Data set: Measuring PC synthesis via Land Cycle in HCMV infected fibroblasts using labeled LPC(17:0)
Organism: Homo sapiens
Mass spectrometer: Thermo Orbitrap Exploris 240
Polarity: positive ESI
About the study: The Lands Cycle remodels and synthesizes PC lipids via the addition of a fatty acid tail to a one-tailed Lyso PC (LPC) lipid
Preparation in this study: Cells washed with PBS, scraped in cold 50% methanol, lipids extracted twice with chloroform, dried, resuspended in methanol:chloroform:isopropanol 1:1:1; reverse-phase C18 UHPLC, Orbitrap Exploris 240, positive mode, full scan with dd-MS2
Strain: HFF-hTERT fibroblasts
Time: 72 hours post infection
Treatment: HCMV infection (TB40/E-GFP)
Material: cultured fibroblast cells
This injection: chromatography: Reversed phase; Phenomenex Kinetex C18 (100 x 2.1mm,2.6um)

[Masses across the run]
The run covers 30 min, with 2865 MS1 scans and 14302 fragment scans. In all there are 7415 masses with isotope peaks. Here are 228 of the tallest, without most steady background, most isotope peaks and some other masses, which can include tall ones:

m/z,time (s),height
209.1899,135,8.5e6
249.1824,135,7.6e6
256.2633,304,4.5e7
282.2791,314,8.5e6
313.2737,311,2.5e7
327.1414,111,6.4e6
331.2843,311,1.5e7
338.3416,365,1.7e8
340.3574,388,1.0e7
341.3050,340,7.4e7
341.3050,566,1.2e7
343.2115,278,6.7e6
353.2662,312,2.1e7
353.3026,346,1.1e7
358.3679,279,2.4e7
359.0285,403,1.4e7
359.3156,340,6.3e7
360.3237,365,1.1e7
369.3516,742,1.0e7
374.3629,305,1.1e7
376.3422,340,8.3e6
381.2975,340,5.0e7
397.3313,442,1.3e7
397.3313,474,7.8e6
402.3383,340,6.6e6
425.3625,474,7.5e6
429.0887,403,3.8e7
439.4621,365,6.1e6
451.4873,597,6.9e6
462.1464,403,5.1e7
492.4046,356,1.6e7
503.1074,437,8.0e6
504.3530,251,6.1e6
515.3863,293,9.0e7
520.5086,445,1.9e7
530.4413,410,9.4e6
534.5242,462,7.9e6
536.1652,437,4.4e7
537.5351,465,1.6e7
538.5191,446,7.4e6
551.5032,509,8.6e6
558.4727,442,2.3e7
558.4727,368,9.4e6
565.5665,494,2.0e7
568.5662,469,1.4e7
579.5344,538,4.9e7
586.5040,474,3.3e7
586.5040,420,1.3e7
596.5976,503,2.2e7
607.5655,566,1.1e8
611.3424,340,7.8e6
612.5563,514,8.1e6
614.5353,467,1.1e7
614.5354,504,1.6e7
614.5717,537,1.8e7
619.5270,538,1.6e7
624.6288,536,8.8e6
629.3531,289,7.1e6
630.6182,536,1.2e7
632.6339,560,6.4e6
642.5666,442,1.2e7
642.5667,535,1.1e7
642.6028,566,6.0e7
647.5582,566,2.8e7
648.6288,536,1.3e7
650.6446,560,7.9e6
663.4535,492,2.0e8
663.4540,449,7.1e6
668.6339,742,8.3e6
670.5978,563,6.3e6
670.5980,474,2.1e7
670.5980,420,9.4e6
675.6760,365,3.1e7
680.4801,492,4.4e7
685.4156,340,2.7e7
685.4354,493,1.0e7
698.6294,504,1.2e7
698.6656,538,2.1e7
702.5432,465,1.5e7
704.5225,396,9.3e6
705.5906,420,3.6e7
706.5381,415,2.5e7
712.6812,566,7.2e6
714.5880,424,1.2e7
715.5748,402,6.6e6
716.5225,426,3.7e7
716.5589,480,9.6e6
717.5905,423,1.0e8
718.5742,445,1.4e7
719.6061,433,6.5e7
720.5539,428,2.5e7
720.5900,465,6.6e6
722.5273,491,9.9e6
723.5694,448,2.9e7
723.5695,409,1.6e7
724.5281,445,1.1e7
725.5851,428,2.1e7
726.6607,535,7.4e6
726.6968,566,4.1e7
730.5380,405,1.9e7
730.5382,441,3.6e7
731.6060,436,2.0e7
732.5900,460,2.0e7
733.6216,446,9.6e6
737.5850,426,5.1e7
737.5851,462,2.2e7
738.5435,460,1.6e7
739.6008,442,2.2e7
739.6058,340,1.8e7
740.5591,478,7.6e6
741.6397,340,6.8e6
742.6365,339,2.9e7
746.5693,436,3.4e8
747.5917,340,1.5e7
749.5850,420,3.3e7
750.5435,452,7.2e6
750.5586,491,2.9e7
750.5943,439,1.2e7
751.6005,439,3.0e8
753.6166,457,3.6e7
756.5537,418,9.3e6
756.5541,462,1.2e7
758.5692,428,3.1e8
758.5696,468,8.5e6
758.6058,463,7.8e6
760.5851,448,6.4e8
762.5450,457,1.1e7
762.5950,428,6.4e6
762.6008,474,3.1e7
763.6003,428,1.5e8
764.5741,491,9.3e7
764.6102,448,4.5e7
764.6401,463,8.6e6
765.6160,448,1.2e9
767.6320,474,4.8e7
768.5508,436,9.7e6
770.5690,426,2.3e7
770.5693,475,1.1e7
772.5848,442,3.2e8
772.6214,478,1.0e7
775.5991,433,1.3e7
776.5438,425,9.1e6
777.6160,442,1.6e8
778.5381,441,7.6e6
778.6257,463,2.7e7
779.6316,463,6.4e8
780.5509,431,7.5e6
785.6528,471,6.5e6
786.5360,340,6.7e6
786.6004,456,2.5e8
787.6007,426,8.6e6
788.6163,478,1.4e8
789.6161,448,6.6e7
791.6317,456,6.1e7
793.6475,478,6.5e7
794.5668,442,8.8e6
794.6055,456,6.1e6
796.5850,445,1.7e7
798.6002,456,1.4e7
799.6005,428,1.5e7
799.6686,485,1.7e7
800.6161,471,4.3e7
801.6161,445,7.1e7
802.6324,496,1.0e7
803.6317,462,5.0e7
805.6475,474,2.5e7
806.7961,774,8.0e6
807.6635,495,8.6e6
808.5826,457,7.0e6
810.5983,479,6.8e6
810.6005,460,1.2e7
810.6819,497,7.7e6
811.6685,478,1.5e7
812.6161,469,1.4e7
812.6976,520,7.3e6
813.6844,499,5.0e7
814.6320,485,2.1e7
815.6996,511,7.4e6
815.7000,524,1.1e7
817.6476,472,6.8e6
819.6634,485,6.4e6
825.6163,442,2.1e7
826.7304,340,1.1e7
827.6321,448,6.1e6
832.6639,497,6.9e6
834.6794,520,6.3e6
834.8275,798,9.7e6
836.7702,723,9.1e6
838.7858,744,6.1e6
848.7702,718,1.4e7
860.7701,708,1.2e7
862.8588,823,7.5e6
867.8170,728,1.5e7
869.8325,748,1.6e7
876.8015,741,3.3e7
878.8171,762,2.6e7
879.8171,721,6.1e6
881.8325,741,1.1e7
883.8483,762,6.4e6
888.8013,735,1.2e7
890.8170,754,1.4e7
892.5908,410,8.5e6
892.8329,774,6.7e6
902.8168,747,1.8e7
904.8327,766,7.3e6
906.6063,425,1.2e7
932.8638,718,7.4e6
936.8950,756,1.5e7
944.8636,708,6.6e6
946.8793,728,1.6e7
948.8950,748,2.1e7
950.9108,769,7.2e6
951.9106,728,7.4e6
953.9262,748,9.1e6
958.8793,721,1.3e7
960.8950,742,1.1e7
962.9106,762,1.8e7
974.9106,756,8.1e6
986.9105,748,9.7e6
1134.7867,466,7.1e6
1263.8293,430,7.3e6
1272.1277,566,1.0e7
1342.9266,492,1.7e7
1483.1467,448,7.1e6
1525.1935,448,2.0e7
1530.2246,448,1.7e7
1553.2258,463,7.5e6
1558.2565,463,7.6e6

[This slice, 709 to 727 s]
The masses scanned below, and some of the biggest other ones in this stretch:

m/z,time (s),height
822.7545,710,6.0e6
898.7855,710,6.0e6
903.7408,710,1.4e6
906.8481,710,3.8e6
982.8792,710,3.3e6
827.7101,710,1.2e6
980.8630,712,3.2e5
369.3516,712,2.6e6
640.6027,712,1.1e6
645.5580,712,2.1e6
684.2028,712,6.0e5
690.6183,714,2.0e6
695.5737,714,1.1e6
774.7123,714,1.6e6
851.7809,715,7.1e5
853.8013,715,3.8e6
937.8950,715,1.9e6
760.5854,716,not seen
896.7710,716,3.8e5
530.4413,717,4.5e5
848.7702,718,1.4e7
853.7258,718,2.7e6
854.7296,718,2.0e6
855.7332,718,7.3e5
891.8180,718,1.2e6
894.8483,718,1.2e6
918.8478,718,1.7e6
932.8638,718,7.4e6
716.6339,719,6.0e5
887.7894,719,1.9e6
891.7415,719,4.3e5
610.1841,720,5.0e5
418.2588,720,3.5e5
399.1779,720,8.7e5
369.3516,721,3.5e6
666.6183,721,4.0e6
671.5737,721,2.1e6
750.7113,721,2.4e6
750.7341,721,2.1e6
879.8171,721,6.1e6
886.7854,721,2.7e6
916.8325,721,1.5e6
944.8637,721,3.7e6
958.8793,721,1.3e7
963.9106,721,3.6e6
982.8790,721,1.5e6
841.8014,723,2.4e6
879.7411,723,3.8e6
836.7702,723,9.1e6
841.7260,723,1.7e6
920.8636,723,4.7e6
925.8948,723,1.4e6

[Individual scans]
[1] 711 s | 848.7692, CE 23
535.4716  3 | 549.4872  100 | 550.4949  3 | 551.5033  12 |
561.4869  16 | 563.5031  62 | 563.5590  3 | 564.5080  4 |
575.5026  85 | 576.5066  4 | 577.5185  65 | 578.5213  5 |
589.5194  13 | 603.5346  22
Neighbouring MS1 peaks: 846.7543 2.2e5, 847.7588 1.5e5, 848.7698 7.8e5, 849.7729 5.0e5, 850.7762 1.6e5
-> triacylglycerol; TG 50:2; C53H98O6; [M+NH4]+.
Fragment ions: 603.5346 C39H71O4+; 589.5194 C38H69O4+; 577.5185 C37H69O4+; 575.5026 C37H67O4+; 563.5031 C36H67O4+; 561.4869 C36H65O4+; 551.5033 C35H67O4+; 549.4872 C35H65O4+

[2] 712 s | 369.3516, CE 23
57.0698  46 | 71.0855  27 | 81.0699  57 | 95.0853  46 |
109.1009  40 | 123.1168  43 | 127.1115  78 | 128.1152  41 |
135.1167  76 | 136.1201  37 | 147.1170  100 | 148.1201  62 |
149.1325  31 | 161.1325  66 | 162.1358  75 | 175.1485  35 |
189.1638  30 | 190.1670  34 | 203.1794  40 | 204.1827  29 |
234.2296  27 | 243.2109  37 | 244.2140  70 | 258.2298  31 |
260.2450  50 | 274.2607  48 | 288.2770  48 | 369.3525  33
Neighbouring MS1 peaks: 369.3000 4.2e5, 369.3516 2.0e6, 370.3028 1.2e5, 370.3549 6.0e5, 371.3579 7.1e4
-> Ion formula probably C27H45+. Possibly formed in the source. (p = 0.79).
Fragment ions: 369.3525 C27H45+ precursor; 243.2109 C18H27+; 203.1794 C15H23+; 189.1638 C14H21+; 175.1485 C13H19+; 161.1325 C12H17+; 149.1325 C11H17+; 147.1170 C11H15+; 135.1167 C10H15+; 123.1168 C9H15+; 109.1009 C8H13+; 95.0853 C7H11+; 81.0699 C6H9+; 71.0855 C5H11+; 57.0698 C4H9+

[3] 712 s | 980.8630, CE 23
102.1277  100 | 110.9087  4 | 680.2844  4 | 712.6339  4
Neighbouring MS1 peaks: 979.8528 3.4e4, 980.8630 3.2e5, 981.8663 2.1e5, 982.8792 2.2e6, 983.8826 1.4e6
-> Ion formula probably C63H114NO6+. (p = 0.82)

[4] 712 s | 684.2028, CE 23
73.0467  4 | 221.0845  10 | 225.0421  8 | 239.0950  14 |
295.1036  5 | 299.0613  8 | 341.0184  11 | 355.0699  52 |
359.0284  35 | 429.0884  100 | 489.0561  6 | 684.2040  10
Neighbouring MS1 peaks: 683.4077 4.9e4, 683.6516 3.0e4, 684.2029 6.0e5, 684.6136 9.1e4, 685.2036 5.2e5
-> Likely siloxane background ion. (p = 0.95)

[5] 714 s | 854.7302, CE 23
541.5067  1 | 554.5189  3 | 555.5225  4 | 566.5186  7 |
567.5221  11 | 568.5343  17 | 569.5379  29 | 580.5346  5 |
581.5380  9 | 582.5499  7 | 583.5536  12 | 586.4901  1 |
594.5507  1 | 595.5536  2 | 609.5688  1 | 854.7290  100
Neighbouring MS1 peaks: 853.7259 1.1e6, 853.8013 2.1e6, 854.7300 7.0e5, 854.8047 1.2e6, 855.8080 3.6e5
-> Ion formula C53H98NaO6+; adduct and structure open. What was isolated is the M+1 isotope of that ion. The spectrum may be mixed.

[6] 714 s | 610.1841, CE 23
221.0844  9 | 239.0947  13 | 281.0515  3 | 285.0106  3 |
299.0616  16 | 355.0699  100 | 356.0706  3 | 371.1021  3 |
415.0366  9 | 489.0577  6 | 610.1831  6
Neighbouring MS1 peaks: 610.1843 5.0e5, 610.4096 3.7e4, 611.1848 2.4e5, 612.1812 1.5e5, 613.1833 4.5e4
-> Likely siloxane background ion. (p = 0.95)

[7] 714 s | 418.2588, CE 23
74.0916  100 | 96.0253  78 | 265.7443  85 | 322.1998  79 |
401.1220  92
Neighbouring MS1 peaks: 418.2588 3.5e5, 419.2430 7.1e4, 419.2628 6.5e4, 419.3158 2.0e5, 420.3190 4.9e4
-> Ion formula probably C24H36NO5+. This ion alone may not settle the call. Much of the strong signal is not assigned to this ion.

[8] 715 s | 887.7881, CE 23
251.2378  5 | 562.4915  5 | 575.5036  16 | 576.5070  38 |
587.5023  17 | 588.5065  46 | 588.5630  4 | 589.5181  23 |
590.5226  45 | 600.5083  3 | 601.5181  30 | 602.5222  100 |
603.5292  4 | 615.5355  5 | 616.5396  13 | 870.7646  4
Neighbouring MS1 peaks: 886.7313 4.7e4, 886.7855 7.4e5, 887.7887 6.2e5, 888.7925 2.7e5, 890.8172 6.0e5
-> Ion formula C56H104NO6+; adduct and structure open. What was isolated is the M+1 isotope of that ion.

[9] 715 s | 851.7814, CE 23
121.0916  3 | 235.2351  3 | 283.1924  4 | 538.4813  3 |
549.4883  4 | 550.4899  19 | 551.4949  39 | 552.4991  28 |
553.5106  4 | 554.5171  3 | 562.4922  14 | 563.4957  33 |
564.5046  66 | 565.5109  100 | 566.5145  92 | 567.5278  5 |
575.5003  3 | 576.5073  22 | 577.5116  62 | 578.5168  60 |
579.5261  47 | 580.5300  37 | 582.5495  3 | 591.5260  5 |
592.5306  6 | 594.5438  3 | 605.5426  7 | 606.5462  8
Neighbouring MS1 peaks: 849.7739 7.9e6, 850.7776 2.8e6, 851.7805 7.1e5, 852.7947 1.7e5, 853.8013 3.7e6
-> Ion formula C52H103N2O6+; adduct and structure open. This ion alone may not settle the call.

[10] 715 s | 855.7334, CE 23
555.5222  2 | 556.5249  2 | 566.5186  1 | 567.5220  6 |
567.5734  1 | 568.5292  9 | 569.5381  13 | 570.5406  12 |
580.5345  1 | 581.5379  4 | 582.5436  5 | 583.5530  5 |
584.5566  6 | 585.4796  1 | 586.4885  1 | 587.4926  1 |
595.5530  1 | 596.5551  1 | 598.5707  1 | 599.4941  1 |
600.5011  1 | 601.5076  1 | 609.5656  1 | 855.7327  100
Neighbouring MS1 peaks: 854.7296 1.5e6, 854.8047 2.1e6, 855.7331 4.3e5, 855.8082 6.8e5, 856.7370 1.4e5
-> Ion formula probably C53H98NaO6+. What was isolated is the M+2 isotope of that ion. The spectrum may be mixed.

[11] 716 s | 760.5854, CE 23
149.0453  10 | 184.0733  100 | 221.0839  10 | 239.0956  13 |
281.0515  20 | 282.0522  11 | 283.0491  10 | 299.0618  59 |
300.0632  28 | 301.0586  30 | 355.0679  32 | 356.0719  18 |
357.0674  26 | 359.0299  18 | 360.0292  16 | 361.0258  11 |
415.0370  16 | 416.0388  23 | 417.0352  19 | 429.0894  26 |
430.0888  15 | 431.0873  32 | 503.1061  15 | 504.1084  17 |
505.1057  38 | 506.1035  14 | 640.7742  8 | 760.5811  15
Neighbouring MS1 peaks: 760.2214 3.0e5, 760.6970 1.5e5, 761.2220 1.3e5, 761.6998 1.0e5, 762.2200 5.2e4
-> Lipid: PC 34:1 (C42H82NO8P, [M+H]+).
Fragment ions: 760.5811 C42H83NO8P+ precursor; 221.0839 C15H11NO+•; 184.0733 C5H15NO4P+; 149.0453 C5H9O5+

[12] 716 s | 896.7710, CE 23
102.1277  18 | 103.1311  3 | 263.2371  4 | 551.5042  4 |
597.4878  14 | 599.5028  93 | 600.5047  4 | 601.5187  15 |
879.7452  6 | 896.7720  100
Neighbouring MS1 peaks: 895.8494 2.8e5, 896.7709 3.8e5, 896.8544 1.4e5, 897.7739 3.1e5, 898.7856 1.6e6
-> Ion C57H102NO6+, likely [M+NH4]+ of C57H98O6; structure open. (p = 0.96).
Fragment ions: 896.7720 C57H102NO6+ precursor; 879.7452 C57H99O6+; 601.5187 C39H69O4+; 599.5028 C39H67O4+; 597.4878 C39H65O4+; 263.2371 C18H31O+

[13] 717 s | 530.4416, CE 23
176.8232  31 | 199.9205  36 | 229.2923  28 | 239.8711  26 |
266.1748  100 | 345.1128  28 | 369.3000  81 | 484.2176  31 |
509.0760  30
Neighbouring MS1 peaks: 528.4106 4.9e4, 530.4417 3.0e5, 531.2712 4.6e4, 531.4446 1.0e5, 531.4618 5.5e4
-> Ion formula probably C30H60NO6+. This scan alone may not settle the call. Much of the strong signal is not assigned to this ion.

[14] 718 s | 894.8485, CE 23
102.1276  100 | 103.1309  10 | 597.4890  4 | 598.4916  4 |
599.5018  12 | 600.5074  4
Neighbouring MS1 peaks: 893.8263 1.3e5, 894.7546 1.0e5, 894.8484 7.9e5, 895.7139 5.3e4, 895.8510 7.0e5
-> Ion formula probably C56H112NO6+. (p = 0.88)

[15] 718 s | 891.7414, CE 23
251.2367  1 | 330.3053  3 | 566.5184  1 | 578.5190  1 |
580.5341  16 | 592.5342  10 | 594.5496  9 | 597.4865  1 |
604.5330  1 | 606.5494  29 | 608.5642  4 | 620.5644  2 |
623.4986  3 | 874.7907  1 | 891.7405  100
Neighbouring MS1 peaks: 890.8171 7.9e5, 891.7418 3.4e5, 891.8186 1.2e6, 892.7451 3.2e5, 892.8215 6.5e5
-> Ion formula C56H100NaO6+; adduct and structure open. This ion alone may not settle the call. The spectrum may be mixed.

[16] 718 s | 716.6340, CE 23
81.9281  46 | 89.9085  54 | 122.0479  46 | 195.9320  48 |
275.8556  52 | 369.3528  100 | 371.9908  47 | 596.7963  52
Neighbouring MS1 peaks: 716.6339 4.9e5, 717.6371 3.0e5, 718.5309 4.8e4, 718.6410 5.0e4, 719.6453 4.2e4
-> Lipid: CE 22:5 (C49H78O2, [M+NH4]+).

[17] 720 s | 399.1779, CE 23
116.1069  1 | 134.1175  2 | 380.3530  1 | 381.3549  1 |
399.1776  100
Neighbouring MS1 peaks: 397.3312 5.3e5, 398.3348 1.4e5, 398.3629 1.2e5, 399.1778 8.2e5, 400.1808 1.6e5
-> Ion formula probably C21H28NaO6+. This ion alone may not settle the call.

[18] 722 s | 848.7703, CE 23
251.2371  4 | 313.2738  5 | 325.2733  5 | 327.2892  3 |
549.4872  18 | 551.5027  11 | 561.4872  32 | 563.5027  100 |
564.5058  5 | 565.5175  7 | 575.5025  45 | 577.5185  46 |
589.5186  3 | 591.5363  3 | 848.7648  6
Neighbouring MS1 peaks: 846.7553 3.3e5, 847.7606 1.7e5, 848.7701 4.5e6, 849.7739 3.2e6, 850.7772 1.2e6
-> triacylglycerol; TG 50:2; C53H98O6; [M+NH4]+.
Fragment ions: 848.7648 C53H102NO6+ precursor; 577.5185 C37H69O4+; 575.5025 C37H67O4+; 565.5175 C36H69O4+; 563.5027 C36H67O4+; 561.4872 C36H65O4+; 551.5027 C35H67O4+; 549.4872 C35H65O4+; 325.2733 C20H37O3+; 313.2738 C19H37O3+

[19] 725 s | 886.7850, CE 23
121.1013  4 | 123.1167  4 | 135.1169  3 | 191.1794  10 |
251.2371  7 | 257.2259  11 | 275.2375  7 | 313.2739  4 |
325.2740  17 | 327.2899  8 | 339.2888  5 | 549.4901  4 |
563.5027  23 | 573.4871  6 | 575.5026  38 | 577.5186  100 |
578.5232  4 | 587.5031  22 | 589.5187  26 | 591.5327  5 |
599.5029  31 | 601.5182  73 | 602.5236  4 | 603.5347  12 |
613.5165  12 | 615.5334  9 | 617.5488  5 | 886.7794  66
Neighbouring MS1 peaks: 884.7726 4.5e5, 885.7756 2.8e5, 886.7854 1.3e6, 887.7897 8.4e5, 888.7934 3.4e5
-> Level 3: TG 53:4 | C56H100O6 | [M+NH4]+. Only the total of carbons and double bonds is known.
Fragment ions: 886.7794 C56H104NO6+ precursor; 617.5488 C40H73O4+; 615.5334 C40H71O4+; 603.5347 C39H71O4+; 601.5182 C39H69O4+; 599.5029 C39H67O4+; 589.5187 C38H69O4+; 587.5031 C38H67O4+; 577.5186 C37H69O4+; 575.5026 C37H67O4+; 573.4871 C37H65O4+; 563.5027 C36H67O4+; 339.2888 C21H39O3+; 327.2899 C20H39O3+; 325.2740 C20H37O3+; 313.2739 C19H37O3+; 275.2375 C19H31O+; 257.2259 C19H29+; 251.2371 C17H31O+; 191.1794 C14H23+

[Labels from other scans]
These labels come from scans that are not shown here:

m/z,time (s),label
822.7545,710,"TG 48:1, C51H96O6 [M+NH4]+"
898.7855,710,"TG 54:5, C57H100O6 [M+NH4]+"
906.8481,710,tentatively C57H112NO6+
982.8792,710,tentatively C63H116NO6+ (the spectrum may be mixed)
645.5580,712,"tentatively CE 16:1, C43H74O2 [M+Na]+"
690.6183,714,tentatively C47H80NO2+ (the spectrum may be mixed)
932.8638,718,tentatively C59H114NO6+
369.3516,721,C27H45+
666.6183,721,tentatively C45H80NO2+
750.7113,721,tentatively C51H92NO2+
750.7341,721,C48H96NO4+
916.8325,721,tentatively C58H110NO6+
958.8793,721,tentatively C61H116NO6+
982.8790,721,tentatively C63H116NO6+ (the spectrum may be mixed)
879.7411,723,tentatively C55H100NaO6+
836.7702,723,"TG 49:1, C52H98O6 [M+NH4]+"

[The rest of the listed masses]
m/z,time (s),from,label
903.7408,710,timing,probably [M+Na]+ of the molecule that gives 898.7855 (TG 54:5)
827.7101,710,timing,probably [M+Na]+ of the molecule that gives 822.7545 (TG 48:1)
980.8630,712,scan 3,tentatively C63H114NO6+
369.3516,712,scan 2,tentatively C27H45+
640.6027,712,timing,probably [M+NH4]+ of the molecule that gives 645.5580 (tentatively CE 16:1)
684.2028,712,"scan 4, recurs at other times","probably a siloxane background ion (perhaps background, or a peak's tail)"
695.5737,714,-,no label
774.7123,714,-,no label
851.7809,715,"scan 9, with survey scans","probably an isotope peak of 848.7702, and not the ion that its scan alone suggests"
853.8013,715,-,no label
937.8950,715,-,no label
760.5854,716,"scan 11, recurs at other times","PC 34:1, C42H82NO8P [M+H]+ (not in the survey scan, so doubtful) (perhaps background, or a peak's tail)"
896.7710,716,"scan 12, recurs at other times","probably C57H98O6 [M+NH4]+ (perhaps background, or a peak's tail)"
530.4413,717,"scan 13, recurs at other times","tentatively C30H60NO6+ (the spectrum may be mixed) (perhaps background, or a peak's tail)"
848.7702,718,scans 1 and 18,"TG 50:2, C53H98O6 [M+NH4]+"
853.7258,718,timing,probably [M+Na]+ of the molecule that gives 848.7702 (TG 50:2)
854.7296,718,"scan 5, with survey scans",probably an isotope peak of 853.7258
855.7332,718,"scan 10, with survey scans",probably an isotope peak of 853.7258
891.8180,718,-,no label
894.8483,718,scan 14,tentatively C56H112NO6+
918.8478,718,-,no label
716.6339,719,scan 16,"CE 22:5, C49H78O2 [M+NH4]+"
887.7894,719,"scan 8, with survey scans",probably an isotope peak of 886.7854
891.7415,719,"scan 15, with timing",probably [M+Na]+ of the molecule that gives 886.7854 (TG 53:4)
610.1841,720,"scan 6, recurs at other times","probably a siloxane background ion (perhaps background, or a peak's tail)"
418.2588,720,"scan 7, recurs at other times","tentatively C24H36NO5+ (the spectrum may be mixed) (perhaps background, or a peak's tail)"
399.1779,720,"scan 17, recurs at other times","tentatively C21H28NaO6+ (perhaps background, or a peak's tail)"
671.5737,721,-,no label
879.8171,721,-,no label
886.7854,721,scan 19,"TG 53:4, C56H100O6 [M+NH4]+"
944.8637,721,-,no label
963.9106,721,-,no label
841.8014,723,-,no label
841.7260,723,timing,probably [M+Na]+ of the molecule that gives 836.7702 (TG 49:1)
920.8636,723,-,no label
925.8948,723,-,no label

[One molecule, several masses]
- At 710 s, 2 masses probably come from one molecule, TG 48:1 (C51H96O6): 822.7545 [M+NH4]+ and 827.7101 [M+Na]+.
- At 710 s, 2 masses probably come from one molecule, TG 54:5 (C57H100O6): 898.7855 [M+NH4]+ and 903.7408 [M+Na]+.
- At 712 s, 2 masses probably come from one molecule, tentatively CE 16:1 (C43H74O2): 645.5580 [M+Na]+ and 640.6027 [M+NH4]+.
- At 718 s, 2 masses probably come from one molecule, TG 50:2 (C53H98O6): 848.7702 [M+NH4]+ and 853.7258 [M+Na]+.
- At 721 s, 2 masses probably come from one molecule, TG 53:4 (C56H100O6): 886.7854 [M+NH4]+ and 891.7415 [M+Na]+.
- At 723 s, 2 masses probably come from one molecule, TG 49:1 (C52H98O6): 836.7702 [M+NH4]+ and 841.7260 [M+Na]+.